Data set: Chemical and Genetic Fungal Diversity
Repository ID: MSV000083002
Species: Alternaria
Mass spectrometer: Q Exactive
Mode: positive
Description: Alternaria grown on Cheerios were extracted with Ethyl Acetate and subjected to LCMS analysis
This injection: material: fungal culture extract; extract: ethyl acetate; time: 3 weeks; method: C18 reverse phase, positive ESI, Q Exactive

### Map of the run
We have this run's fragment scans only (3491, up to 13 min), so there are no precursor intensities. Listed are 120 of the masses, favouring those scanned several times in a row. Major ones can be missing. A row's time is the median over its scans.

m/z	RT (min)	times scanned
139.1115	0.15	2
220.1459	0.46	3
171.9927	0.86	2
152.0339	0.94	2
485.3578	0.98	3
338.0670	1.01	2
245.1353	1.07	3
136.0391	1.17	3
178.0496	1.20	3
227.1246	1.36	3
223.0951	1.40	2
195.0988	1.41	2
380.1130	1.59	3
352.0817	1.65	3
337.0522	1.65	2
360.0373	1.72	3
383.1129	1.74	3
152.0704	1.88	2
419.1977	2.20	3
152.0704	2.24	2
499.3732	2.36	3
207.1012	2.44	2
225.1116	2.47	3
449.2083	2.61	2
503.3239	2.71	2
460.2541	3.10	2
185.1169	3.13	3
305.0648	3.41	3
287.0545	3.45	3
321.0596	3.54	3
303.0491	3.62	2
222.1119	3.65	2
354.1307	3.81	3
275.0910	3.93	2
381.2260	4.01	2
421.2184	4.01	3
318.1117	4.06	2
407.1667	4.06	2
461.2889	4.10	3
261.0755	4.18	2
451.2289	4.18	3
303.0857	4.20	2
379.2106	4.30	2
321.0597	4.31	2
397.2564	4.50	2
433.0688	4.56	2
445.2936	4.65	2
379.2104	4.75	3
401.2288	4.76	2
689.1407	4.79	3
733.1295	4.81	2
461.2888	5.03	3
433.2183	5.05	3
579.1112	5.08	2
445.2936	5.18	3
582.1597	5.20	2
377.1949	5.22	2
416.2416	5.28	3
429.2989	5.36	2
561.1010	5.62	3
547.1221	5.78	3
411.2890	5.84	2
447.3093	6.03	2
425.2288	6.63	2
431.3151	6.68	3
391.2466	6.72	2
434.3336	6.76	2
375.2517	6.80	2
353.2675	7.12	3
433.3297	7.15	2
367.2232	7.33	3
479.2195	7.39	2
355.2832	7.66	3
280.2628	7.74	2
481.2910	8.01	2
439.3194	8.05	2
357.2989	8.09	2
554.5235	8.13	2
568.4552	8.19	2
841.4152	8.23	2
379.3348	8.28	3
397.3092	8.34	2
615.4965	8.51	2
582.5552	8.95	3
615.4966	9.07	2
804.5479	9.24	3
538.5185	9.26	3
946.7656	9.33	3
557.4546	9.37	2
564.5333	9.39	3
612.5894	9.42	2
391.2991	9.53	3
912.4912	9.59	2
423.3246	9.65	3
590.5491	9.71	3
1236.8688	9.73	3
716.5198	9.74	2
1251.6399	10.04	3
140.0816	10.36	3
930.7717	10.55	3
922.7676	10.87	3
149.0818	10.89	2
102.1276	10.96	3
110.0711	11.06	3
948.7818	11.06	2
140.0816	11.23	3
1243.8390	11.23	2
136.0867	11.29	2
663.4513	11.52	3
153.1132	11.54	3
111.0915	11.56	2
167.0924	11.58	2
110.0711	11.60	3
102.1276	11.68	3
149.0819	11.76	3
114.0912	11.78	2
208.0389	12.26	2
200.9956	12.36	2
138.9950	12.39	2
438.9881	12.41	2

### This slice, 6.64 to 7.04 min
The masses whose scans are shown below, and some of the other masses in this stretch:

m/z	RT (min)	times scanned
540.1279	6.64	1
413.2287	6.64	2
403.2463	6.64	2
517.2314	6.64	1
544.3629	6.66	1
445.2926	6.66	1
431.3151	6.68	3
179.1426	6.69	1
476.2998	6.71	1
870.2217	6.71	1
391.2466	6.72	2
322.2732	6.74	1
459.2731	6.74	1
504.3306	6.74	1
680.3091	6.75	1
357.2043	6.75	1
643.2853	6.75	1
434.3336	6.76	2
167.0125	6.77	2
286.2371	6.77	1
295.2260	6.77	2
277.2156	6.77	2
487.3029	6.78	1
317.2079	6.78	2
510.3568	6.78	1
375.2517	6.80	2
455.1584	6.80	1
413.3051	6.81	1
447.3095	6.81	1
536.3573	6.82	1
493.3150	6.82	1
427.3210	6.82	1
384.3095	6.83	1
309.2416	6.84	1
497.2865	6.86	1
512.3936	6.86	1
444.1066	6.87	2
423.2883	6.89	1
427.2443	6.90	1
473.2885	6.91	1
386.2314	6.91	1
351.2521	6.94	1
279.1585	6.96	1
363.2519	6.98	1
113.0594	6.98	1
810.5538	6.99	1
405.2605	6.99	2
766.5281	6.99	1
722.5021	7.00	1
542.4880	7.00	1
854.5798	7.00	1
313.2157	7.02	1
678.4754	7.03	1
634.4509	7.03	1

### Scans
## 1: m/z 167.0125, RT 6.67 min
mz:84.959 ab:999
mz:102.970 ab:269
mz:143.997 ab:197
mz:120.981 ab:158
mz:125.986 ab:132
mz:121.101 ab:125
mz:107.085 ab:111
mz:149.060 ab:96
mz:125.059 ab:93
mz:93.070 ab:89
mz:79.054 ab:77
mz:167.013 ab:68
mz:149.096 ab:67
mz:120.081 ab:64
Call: Likely inorganic or metal-containing ion. (p = 0.80)

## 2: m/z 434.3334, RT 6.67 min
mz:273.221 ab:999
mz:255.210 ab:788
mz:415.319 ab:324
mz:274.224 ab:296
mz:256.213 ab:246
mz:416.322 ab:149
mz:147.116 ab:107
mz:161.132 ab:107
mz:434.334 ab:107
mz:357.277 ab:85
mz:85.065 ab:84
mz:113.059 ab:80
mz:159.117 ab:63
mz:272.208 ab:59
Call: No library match. Formula: undetermined. Low-mass fragments fit 161.132 C12H17+, 159.117 C12H15+, 147.116 C11H15+, 113.059 C6H9O2+, 85.065 C5H9O+.

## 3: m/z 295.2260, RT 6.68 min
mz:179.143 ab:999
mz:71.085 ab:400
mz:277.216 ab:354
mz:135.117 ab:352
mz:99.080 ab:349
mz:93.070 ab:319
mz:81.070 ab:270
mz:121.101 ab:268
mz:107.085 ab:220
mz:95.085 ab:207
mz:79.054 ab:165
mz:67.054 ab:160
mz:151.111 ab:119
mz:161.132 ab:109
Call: A weak lead: FA 18:3;O, C18H30O3, [M+H]+. (p = 0.53).
Assigned peaks:
- 67.054 C5H7+
- 71.085 C5H11+
- 79.054 C6H7+
- 81.070 C6H9+
- 93.070 C7H9+
- 95.085 C7H11+
- 99.080 C6H11O+
- 107.085 C8H11+
- 135.117 C10H15+
- 151.111 C10H15O+
- 161.132 C12H17+
- 179.143 C12H19O+
- 277.216 C18H29O2+ (loss of H2O)

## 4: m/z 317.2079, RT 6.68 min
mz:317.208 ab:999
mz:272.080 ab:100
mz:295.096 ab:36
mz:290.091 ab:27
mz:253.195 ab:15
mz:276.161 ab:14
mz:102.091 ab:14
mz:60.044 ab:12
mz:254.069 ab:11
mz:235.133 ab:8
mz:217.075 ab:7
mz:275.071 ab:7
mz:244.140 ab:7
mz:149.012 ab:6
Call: Appears at about the same time as scan 3, and together they fit one molecule, C18H30O3, as [M+H]+ there and [M+Na]+ here. That would make the ion C18H30NaO3+.

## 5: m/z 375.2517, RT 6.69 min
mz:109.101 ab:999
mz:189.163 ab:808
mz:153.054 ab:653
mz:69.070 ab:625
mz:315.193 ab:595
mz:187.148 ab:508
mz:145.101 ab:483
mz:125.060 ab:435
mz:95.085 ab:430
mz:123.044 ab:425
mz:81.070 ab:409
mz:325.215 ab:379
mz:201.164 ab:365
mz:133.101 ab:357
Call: Likely formula C23H34O4 ([M+H]+, ion C23H35O4+). (p = 0.79).
Assigned peaks:
- 69.070 C5H9+
- 81.070 C6H9+
- 95.085 C7H11+
- 109.101 C8H13+
- 123.044 C7H7O2+
- 125.060 C7H9O2+
- 133.101 C10H13+
- 145.101 C11H13+
- 153.054 C8H9O3+
- 187.148 C14H19+
- 189.163 C14H21+
- 201.164 C15H21+
- 325.215 C22H29O2+

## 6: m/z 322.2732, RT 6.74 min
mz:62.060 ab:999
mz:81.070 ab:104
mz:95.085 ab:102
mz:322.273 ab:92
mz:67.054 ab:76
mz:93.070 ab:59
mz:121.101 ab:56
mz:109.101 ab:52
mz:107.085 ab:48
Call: A weak lead: NAE 18:3, C20H35NO2, [M+H]+. (p = 0.98).
Assigned peaks:
- 62.060 C2H8NO+
- 67.054 C5H7+
- 81.070 C6H9+
- 93.070 C7H9+
- 95.085 C7H11+
- 107.085 C8H11+
- 109.101 C8H13+
- 322.273 C20H36NO2+ precursor

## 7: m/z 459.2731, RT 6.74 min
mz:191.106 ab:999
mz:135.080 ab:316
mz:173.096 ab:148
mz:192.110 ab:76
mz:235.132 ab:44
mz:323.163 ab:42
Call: Likely CCCCOCCOCC(O)COc1ccc(C(C)(C)c2ccc(OCC3CO3)cc2)cc1 (C27H38O6, [M+H]+). (p = 0.71).
Assigned peaks:
- 135.080 C9H11O+
- 173.096 C12H13O+
- 191.106 C12H15O2+ (piece *C(C)(C)c1ccc(OCC2CO2)cc1)
- 235.132 C14H19O3+
Chance of each structure for C27H38O6 [M+H]+:
- CCCCOCCOCC(O)COc1ccc(C(C)(C)c2ccc(OCC3CO3)cc2)cc1, p=0.71
- none of these, p=0.29

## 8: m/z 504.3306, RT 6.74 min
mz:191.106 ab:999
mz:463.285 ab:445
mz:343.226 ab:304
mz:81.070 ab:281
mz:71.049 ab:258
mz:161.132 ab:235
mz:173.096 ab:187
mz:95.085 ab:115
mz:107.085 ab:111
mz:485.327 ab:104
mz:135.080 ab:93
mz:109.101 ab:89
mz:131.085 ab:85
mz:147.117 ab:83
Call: Likely formula C29H42O6 ([M+NH4]+, ion C29H46NO6+). (p = 0.87).
Assigned peaks:
- 71.049 C4H7O+
- 81.070 C6H9+
- 95.085 C7H11+
- 107.085 C8H11+
- 109.101 C8H13+
- 131.085 C10H11+
- 135.080 C9H11O+
- 147.117 C11H15+
- 161.132 C12H17+
- 173.096 C12H13O+
- 191.106 C12H15O2+
- 343.226 C22H31O3+

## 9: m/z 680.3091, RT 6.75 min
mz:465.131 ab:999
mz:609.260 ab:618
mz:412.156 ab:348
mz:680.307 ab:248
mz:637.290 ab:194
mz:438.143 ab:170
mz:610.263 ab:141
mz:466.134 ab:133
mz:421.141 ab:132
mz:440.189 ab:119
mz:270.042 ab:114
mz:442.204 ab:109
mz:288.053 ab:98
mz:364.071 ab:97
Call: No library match. Formula: undetermined.

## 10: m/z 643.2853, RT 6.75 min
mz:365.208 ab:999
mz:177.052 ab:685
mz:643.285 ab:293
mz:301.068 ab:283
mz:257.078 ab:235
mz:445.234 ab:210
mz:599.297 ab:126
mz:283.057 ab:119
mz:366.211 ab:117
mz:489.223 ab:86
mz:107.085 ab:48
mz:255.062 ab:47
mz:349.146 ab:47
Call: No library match. Formula: undetermined. Neutral losses: CO2 to 599.297.

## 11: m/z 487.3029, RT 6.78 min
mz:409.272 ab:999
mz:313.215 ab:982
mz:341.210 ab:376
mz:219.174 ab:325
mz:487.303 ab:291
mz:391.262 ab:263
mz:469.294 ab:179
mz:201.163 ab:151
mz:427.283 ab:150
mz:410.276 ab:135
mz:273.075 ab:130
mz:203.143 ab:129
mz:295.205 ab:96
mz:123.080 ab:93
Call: Likely formula C29H42O6 ([M+H]+, ion C29H43O6+). (p = 0.82).
Assigned peaks:
- 123.080 C8H11O+
- 201.163 C15H21+
- 203.143 C14H19O+
- 219.174 C15H23O+
- 273.075 C15H13O5+
- 295.205 C21H27O+
- 313.215 C21H29O2+
- 341.210 C22H29O3+
- 391.262 C27H35O2+
- 409.272 C27H37O3+ (loss of C2H6O3)
- 427.283 C27H39O4+ (loss of C2H4O2)
- 469.294 C29H41O5+ (loss of H2O)
- 487.303 C29H43O6+ precursor

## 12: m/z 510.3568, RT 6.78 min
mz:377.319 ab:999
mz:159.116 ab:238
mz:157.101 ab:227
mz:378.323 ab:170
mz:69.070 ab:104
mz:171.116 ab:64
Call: Ion formula probably C32H48NO4+. (p = 0.88).
Assigned peaks:
- 69.070 C5H9+
- 157.101 C12H13+
- 159.116 C12H15+
- 171.116 C13H15+
- 377.319 C28H41+

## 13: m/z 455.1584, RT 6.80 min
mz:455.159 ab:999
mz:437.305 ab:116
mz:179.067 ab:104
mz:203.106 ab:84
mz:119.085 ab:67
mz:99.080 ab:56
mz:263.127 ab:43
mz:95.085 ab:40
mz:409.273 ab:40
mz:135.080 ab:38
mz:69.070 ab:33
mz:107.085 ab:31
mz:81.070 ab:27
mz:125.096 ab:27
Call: Likely formula C24H29ClO5 ([M+Na]+, ion C24H29ClNaO5+). This scan alone may not settle the call. (p = 0.75).
Assigned peaks:
- 69.070 C5H9+
- 81.070 C6H9+
- 95.085 C7H11+
- 99.080 C6H11O+
- 107.085 C8H11+
- 119.085 C9H11+
- 125.096 C8H13O+
- 135.080 C9H11O+
- 179.067 C8H12NaO3+
- 203.106 C13H15O2+
- 263.127 C15H19O4+
- 455.159 C24H29ClNaO5+ precursor

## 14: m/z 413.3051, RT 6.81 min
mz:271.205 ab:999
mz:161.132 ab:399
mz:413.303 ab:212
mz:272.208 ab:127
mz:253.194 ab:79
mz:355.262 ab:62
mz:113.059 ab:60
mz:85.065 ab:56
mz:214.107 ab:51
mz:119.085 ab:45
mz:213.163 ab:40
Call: Likely formula C27H40O3 ([M+H]+, ion C27H41O3+). (p = 0.78).
Assigned peaks:
- 85.065 C5H9O+
- 113.059 C6H9O2+
- 119.085 C9H11+
- 161.132 C12H17+
- 213.163 C16H21+
- 253.194 C19H25+
- 271.205 C19H27O+
- 355.262 C24H35O2+ (loss of C3H6O)
- 413.303 C27H41O3+ precursor

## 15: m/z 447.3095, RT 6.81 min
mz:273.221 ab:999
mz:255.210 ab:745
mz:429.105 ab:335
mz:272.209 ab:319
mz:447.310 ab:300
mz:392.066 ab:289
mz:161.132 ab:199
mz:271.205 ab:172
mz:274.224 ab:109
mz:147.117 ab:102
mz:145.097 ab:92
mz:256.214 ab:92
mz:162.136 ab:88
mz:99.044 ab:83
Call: Likely formula C27H42O5 ([M+H]+, ion C27H43O5+). (p = 0.88).
Assigned peaks:
- 99.044 C5H7O2+
- 147.117 C11H15+
- 161.132 C12H17+
- 255.210 C19H27+
- 271.205 C19H27O+
- 273.221 C19H29O+
- 447.310 C27H43O5+ precursor
Chance of each structure for C27H42O5 [M+H]+:
- CC1COC2(OC3CC4C5CCC6CC(O)CCC6(C)C5CCC4(C)C3C2C)C(O)C1=O, p=0.10
- CC1C2C(CC3C4CCC5CC(O)CCC5(C)C4CCC32C)OC12CCC(C(=O)O)CO2 (in silico), p=0.07
- none of these, p=0.83

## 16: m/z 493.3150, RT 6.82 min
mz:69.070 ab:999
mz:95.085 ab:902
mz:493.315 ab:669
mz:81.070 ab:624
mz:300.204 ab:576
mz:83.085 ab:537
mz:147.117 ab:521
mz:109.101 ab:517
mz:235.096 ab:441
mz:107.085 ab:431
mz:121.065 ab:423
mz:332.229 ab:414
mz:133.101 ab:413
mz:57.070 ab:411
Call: Likely formula C28H44O7 ([M+H]+, ion C28H45O7+). (p = 0.76).
Assigned peaks:
- 57.070 C4H9+
- 69.070 C5H9+
- 81.070 C6H9+
- 83.085 C6H11+
- 95.085 C7H11+
- 107.085 C8H11+
- 109.101 C8H13+
- 121.065 C8H9O+
- 133.101 C10H13+
- 147.117 C11H15+
- 235.096 C13H15O4+
- 493.315 C28H45O7+ precursor

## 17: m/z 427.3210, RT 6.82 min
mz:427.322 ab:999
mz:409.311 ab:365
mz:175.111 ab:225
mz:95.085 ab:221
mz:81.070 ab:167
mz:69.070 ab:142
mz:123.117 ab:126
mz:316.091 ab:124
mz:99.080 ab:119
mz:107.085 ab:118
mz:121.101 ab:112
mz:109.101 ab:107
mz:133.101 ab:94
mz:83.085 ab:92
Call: Composition C28H43O3+; not identified further. (p = 1.00).
Assigned peaks:
- 69.070 C5H9+
- 81.070 C6H9+
- 83.085 C6H11+
- 95.085 C7H11+
- 99.080 C6H11O+
- 107.085 C8H11+
- 109.101 C8H13+
- 123.117 C9H15+
- 133.101 C10H13+
- 175.111 C12H15O+
- 427.322 C28H43O3+ precursor

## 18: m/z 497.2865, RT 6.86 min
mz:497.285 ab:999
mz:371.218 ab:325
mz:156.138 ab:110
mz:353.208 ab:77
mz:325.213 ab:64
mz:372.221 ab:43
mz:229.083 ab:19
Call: Likely formula C28H42O6 ([M+Na]+, ion C28H42NaO6+). (p = 0.83).
Assigned peaks:
- 229.083 C12H14NaO3+
- 325.213 C20H30NaO2+
- 353.208 C21H30NaO3+
- 371.218 C21H32NaO4+
- 497.285 C28H42NaO6+ precursor

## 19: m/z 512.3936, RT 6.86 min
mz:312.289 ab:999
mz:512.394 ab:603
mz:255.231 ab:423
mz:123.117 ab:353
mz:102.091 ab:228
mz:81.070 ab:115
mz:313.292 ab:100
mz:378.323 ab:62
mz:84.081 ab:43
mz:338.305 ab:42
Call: Likely formula C29H53NO6 ([M+H]+, ion C29H54NO6+). (p = 0.77).
Assigned peaks:
- 81.070 C6H9+
- 84.081 C5H10N+
- 102.091 C5H12NO+
- 123.117 C9H15+
- 255.231 C16H31O2+
- 312.289 C19H38NO2+
- 338.305 C21H40NO2+
- 512.394 C29H54NO6+ precursor
Chance of each structure for C29H53NO6 [M+H]+:
- CCCCCCCCCCCCCC(=O)OCCN1C(C)(C)CC(OC(=O)CCC(=O)O)CC1(C)C (in silico), p=0.17
- none of these, p=0.83

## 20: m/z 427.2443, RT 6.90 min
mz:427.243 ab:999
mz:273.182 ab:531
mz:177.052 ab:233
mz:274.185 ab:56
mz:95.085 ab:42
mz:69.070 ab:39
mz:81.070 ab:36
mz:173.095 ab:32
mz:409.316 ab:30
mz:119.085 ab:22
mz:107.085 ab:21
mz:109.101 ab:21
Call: Likely formula C24H36O5 ([M+Na]+, ion C24H36NaO5+). (p = 0.89).
Assigned peaks:
- 69.070 C5H9+
- 81.070 C6H9+
- 95.085 C7H11+
- 107.085 C8H11+
- 109.101 C8H13+
- 119.085 C9H11+
- 173.095 C12H13O+
- 177.052 C8H10NaO3+
- 273.182 C16H26NaO2+
- 427.243 C24H36NaO5+ precursor

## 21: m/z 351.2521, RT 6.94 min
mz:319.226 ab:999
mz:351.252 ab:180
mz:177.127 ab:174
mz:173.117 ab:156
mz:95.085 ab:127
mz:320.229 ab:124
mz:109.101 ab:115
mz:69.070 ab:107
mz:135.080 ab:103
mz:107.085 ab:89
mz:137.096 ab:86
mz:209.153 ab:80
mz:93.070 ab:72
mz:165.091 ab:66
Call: Likely formula C21H34O4 ([M+H]+, ion C21H35O4+). (p = 0.81).
Assigned peaks:
- 69.070 C5H9+
- 93.070 C7H9+
- 95.085 C7H11+
- 107.085 C8H11+
- 109.101 C8H13+
- 135.080 C9H11O+
- 137.096 C9H13O+
- 165.091 C10H13O2+
- 173.117 C9H17O3+
- 177.127 C12H17O+
- 209.153 C13H21O2+
- 319.226 C20H31O3+ (loss of CH4O)
- 351.252 C21H35O4+ precursor

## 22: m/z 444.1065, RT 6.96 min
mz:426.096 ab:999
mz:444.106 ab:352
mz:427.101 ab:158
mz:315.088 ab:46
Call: Likely formula C25H17NO7 ([M+H]+, ion C25H18NO7+). (p = 0.74).
Assigned peaks:
- 426.096 C25H16NO6+ (loss of H2O)
- 444.106 C25H18NO7+ precursor
Chance of each structure for C25H17NO7 [M+H]+:
- COc1ccc2c3c(n(-c4ccc(O)c(C(=O)O)c4)c(=O)c2c1OC)-c1ccccc1C3=O, p=0.35
- none of these, p=0.65

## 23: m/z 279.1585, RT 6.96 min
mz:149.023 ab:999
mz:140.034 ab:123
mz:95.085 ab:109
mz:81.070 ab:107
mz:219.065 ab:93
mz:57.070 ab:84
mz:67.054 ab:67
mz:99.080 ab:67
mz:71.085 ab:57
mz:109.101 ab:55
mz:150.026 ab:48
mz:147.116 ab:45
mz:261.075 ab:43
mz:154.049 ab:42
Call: Likely formula C16H22O4 ([M+H]+, ion C16H23O4+). (p = 1.00).
Assigned peaks:
- 57.070 C4H9+
- 67.054 C5H7+
- 71.085 C5H11+
- 81.070 C6H9+
- 95.085 C7H11+
- 99.080 C6H11O+
- 109.101 C8H13+
- 147.116 C11H15+
- 149.023 C8H5O3+

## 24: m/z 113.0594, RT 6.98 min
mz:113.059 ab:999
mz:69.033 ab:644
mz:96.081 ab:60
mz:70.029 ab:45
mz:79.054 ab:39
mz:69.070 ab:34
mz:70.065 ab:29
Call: [M+H-H2O]+ of C6H10O3; best candidate, uncertain: (Hydroxyethyl)methacrylate, C=C(C)C(=O)OCCO. (p = 0.67).
Assigned peaks:
- 69.033 C4H5O+ (loss of C2H4O)
- 69.070 C5H9+ (loss of CO2)
- 113.059 C6H9O2+ precursor
Chance of each structure for C6H10O3 [M+H-H2O]+:
- (Hydroxyethyl)methacrylate, C=C(C)C(=O)OCCO, p=0.67
- none of these, p=0.33

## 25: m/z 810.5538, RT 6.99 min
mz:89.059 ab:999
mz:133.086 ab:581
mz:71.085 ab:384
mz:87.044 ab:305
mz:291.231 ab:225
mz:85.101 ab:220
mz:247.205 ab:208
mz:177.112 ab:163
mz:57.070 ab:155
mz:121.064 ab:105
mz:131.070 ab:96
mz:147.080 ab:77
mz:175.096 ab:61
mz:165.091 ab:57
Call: [M+NH4]+ of C41H76O14; a weak lead is CCCCCCCCCc1ccc(OCCOCCOCCOCCOCCOCCOCCOCCOCCOCCOCCOCCOCCO)cc1 or something close to it. (p = 0.52).
Assigned peaks:
- 57.070 C4H9+
- 71.085 C5H11+
- 85.101 C6H13+
- 87.044 C4H7O2+
- 89.059 C4H9O2+
- 121.064 C8H9O+
- 131.070 C6H11O3+
- 133.086 C6H13O3+
- 147.080 C10H11O+
- 165.091 C10H13O2+
- 175.096 C8H15O4+
- 177.112 C8H17O4+
- 247.205 C17H27O+
- 291.231 C19H31O2+
Chance of each structure for C41H76O14 [M+NH4]+:
- CCCCCCCCCc1ccc(OCCOCCOCCOCCOCCOCCOCCOCCOCCOCCOCCOCCOCCO)cc1, p=0.23
- CCCCCCC(C)(C)c1ccc(OCCOCCOCCOCCOCCOCCOCCOCCOCCOCCOCCOCCOCCO)cc1, p=0.05
- CCC(C)CCC(CC)c1ccc(OCCOCCOCCOCCOCCOCCOCCOCCOCCOCCOCCOCCOCCO)cc1, p=0.05
- CCCCCC(C)(CC)c1ccc(OCCOCCOCCOCCOCCOCCOCCOCCOCCOCCOCCOCCOCCO)cc1, p=0.03
- none of these, p=0.64

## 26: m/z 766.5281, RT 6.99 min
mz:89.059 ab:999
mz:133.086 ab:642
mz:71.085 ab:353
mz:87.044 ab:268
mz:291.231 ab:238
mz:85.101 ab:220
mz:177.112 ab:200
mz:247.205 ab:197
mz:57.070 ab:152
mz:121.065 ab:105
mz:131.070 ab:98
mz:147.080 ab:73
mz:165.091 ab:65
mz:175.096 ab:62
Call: [M+NH4]+ of C39H72O13; a weak lead is CCCCCCCCCc1ccc(OCCOCCOCCOCCOCCOCCOCCOCCOCCOCCOCCOCCO)cc1 or something close to it. (p = 0.52).
Assigned peaks:
- 57.070 C4H9+
- 71.085 C5H11+
- 85.101 C6H13+
- 87.044 C4H7O2+
- 89.059 C4H9O2+
- 121.065 C8H9O+
- 131.070 C6H11O3+
- 133.086 C6H13O3+
- 147.080 C10H11O+
- 165.091 C10H13O2+
- 175.096 C8H15O4+
- 177.112 C8H17O4+
- 247.205 C17H27O+
- 291.231 C19H31O2+
Chance of each structure for C39H72O13 [M+NH4]+:
- CCCCCCCCCc1ccc(OCCOCCOCCOCCOCCOCCOCCOCCOCCOCCOCCOCCO)cc1, p=0.33
- CCCCCCC(C)(C)c1ccc(OCCOCCOCCOCCOCCOCCOCCOCCOCCOCCOCCOCCO)cc1, p=0.04
- none of these, p=0.63

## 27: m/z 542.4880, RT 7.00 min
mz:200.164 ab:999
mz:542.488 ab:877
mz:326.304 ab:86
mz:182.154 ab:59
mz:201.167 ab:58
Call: Ion formula probably C31H64N3O4+. (p = 0.58).
Assigned peaks:
- 182.154 C11H20NO+
- 200.164 C11H22NO2+
- 326.304 C20H40NO2+
- 542.488 C31H64N3O4+ precursor

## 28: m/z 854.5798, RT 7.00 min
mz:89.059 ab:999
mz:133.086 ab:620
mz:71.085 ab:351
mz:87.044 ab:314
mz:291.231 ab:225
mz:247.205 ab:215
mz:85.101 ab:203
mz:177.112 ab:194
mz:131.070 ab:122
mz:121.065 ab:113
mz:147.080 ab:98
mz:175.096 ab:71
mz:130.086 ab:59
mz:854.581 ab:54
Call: [M+NH4]+ of C43H80O15; a weak lead is CCCCCCCCCc1ccc(OCCOCCOCCOCCOCCOCCOCCOCCOCCOCCOCCOCCOCCOCCO)cc1 or something close to it. (p = 0.52). Likely class: Phenol ethers.
Assigned peaks:
- 71.085 C5H11+
- 85.101 C6H13+
- 87.044 C4H7O2+
- 89.059 C4H9O2+
- 121.065 C8H9O+
- 131.070 C6H11O3+
- 133.086 C6H13O3+
- 147.080 C10H11O+
- 175.096 C8H15O4+
- 177.112 C8H17O4+
- 247.205 C17H27O+
- 291.231 C19H31O2+
- 854.581 C43H84NO15+ precursor
Chance of each structure for C43H80O15 [M+NH4]+:
- CCCCCCCCCc1ccc(OCCOCCOCCOCCOCCOCCOCCOCCOCCOCCOCCOCCOCCOCCO)cc1, p=0.33
- CCC(C)CCC(CC)c1ccc(OCCOCCOCCOCCOCCOCCOCCOCCOCCOCCOCCOCCOCCOCCO)cc1, p=0.06
- CCCCCCC(C)(C)c1ccc(OCCOCCOCCOCCOCCOCCOCCOCCOCCOCCOCCOCCOCCOCCO)cc1, p=0.04
- none of these, p=0.57

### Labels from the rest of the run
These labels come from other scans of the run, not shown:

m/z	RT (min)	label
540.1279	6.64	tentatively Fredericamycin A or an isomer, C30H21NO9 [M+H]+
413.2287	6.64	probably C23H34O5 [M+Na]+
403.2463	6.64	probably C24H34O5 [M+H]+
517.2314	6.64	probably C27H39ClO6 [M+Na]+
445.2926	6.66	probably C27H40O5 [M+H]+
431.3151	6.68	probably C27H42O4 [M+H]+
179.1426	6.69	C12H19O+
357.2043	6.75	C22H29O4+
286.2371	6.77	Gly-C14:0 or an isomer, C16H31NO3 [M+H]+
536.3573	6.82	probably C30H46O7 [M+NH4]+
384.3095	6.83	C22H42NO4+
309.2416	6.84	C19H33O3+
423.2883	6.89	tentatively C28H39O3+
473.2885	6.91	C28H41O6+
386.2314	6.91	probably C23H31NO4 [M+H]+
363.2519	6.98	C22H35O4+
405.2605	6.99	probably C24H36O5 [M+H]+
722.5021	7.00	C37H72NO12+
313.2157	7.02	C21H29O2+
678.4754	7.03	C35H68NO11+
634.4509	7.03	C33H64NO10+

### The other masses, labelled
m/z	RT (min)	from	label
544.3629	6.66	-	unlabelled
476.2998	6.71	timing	probably [M+NH4]+ of the molecule that gives 459.2731 (C27H38O6), usually a lab contaminant
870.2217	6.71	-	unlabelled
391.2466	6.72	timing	probably [M+H]+ of the molecule that gives 413.2287 (C23H34O5)
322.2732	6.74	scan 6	tentatively NAE 18:3, C20H35NO2 [M+H]+
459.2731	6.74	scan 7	likely CCCCOCCOCC(O)COc1ccc(C(C)(C)c2ccc(OCC3CO3)cc2)cc1, C27H38O6 [M+H]+, usually a lab contaminant
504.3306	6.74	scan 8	probably C29H42O6 [M+NH4]+
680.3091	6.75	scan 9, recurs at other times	unlabelled (perhaps background, or a peak's tail)
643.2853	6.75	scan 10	unlabelled
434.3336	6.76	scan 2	unlabelled
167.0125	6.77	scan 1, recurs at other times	probably an inorganic or metal-containing ion (perhaps background, or a peak's tail)
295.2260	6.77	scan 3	tentatively FA 18:3;O, C18H30O3 [M+H]+
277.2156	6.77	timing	probably [M+H-H2O]+ of the molecule that gives 295.2260 (tentatively FA 18:3;O)
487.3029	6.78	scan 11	probably C29H42O6 [M+H]+
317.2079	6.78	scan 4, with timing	probably [M+Na]+ of the molecule that gives 295.2260 (tentatively FA 18:3;O)
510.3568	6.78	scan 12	tentatively C32H48NO4+
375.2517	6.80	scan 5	probably C23H34O4 [M+H]+
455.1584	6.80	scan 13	probably C24H29ClO5 [M+Na]+
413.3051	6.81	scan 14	probably C27H40O3 [M+H]+
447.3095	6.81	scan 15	probably C27H42O5 [M+H]+
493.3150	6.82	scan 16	probably C28H44O7 [M+H]+
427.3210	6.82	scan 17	C28H43O3+
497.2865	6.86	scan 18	probably C28H42O6 [M+Na]+
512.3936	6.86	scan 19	probably C29H53NO6 [M+H]+
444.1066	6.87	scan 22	probably C25H17NO7 [M+H]+
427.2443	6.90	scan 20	probably C24H36O5 [M+Na]+
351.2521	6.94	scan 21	probably C21H34O4 [M+H]+
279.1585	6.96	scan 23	probably C16H22O4 [M+H]+
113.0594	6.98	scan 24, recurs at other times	tentatively (Hydroxyethyl)methacrylate, C6H10O3 [M+H-H2O]+, usually a lab contaminant (perhaps background, or a peak's tail)
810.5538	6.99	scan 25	tentatively CCCCCCCCCc1ccc(OCCOCCOCCOCCOCCOCCOCCOCCOCCOCCOCCOCCOCCO)cc1 or an isomer, C41H76O14 [M+NH4]+, usually a lab contaminant
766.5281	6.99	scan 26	tentatively CCCCCCCCCc1ccc(OCCOCCOCCOCCOCCOCCOCCOCCOCCOCCOCCOCCO)cc1 or an isomer, C39H72O13 [M+NH4]+, usually a lab contaminant
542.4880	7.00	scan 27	tentatively C31H64N3O4+
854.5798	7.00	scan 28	tentatively CCCCCCCCCc1ccc(OCCOCCOCCOCCOCCOCCOCCOCCOCCOCCOCCOCCOCCOCCO)cc1 or an isomer, C43H80O15 [M+NH4]+, usually a lab contaminant

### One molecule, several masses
- At 6.64 min, 2 masses probably come from one molecule, C23H34O5: 413.2287 [M+Na]+ and 391.2466 [M+H]+.
- At 6.74 min, 2 masses probably come from one molecule, likely CCCCOCCOCC(O)COc1ccc(C(C)(C)c2ccc(OCC3CO3)cc2)cc1 (C27H38O6), usually a lab contaminant: 459.2731 [M+H]+ and 476.2998 [M+NH4]+.
- At 6.77 min, 3 masses probably come from one molecule, tentatively FA 18:3;O (C18H30O3): 295.2260 [M+H]+, 317.2079 [M+Na]+ and 277.2156 [M+H-H2O]+.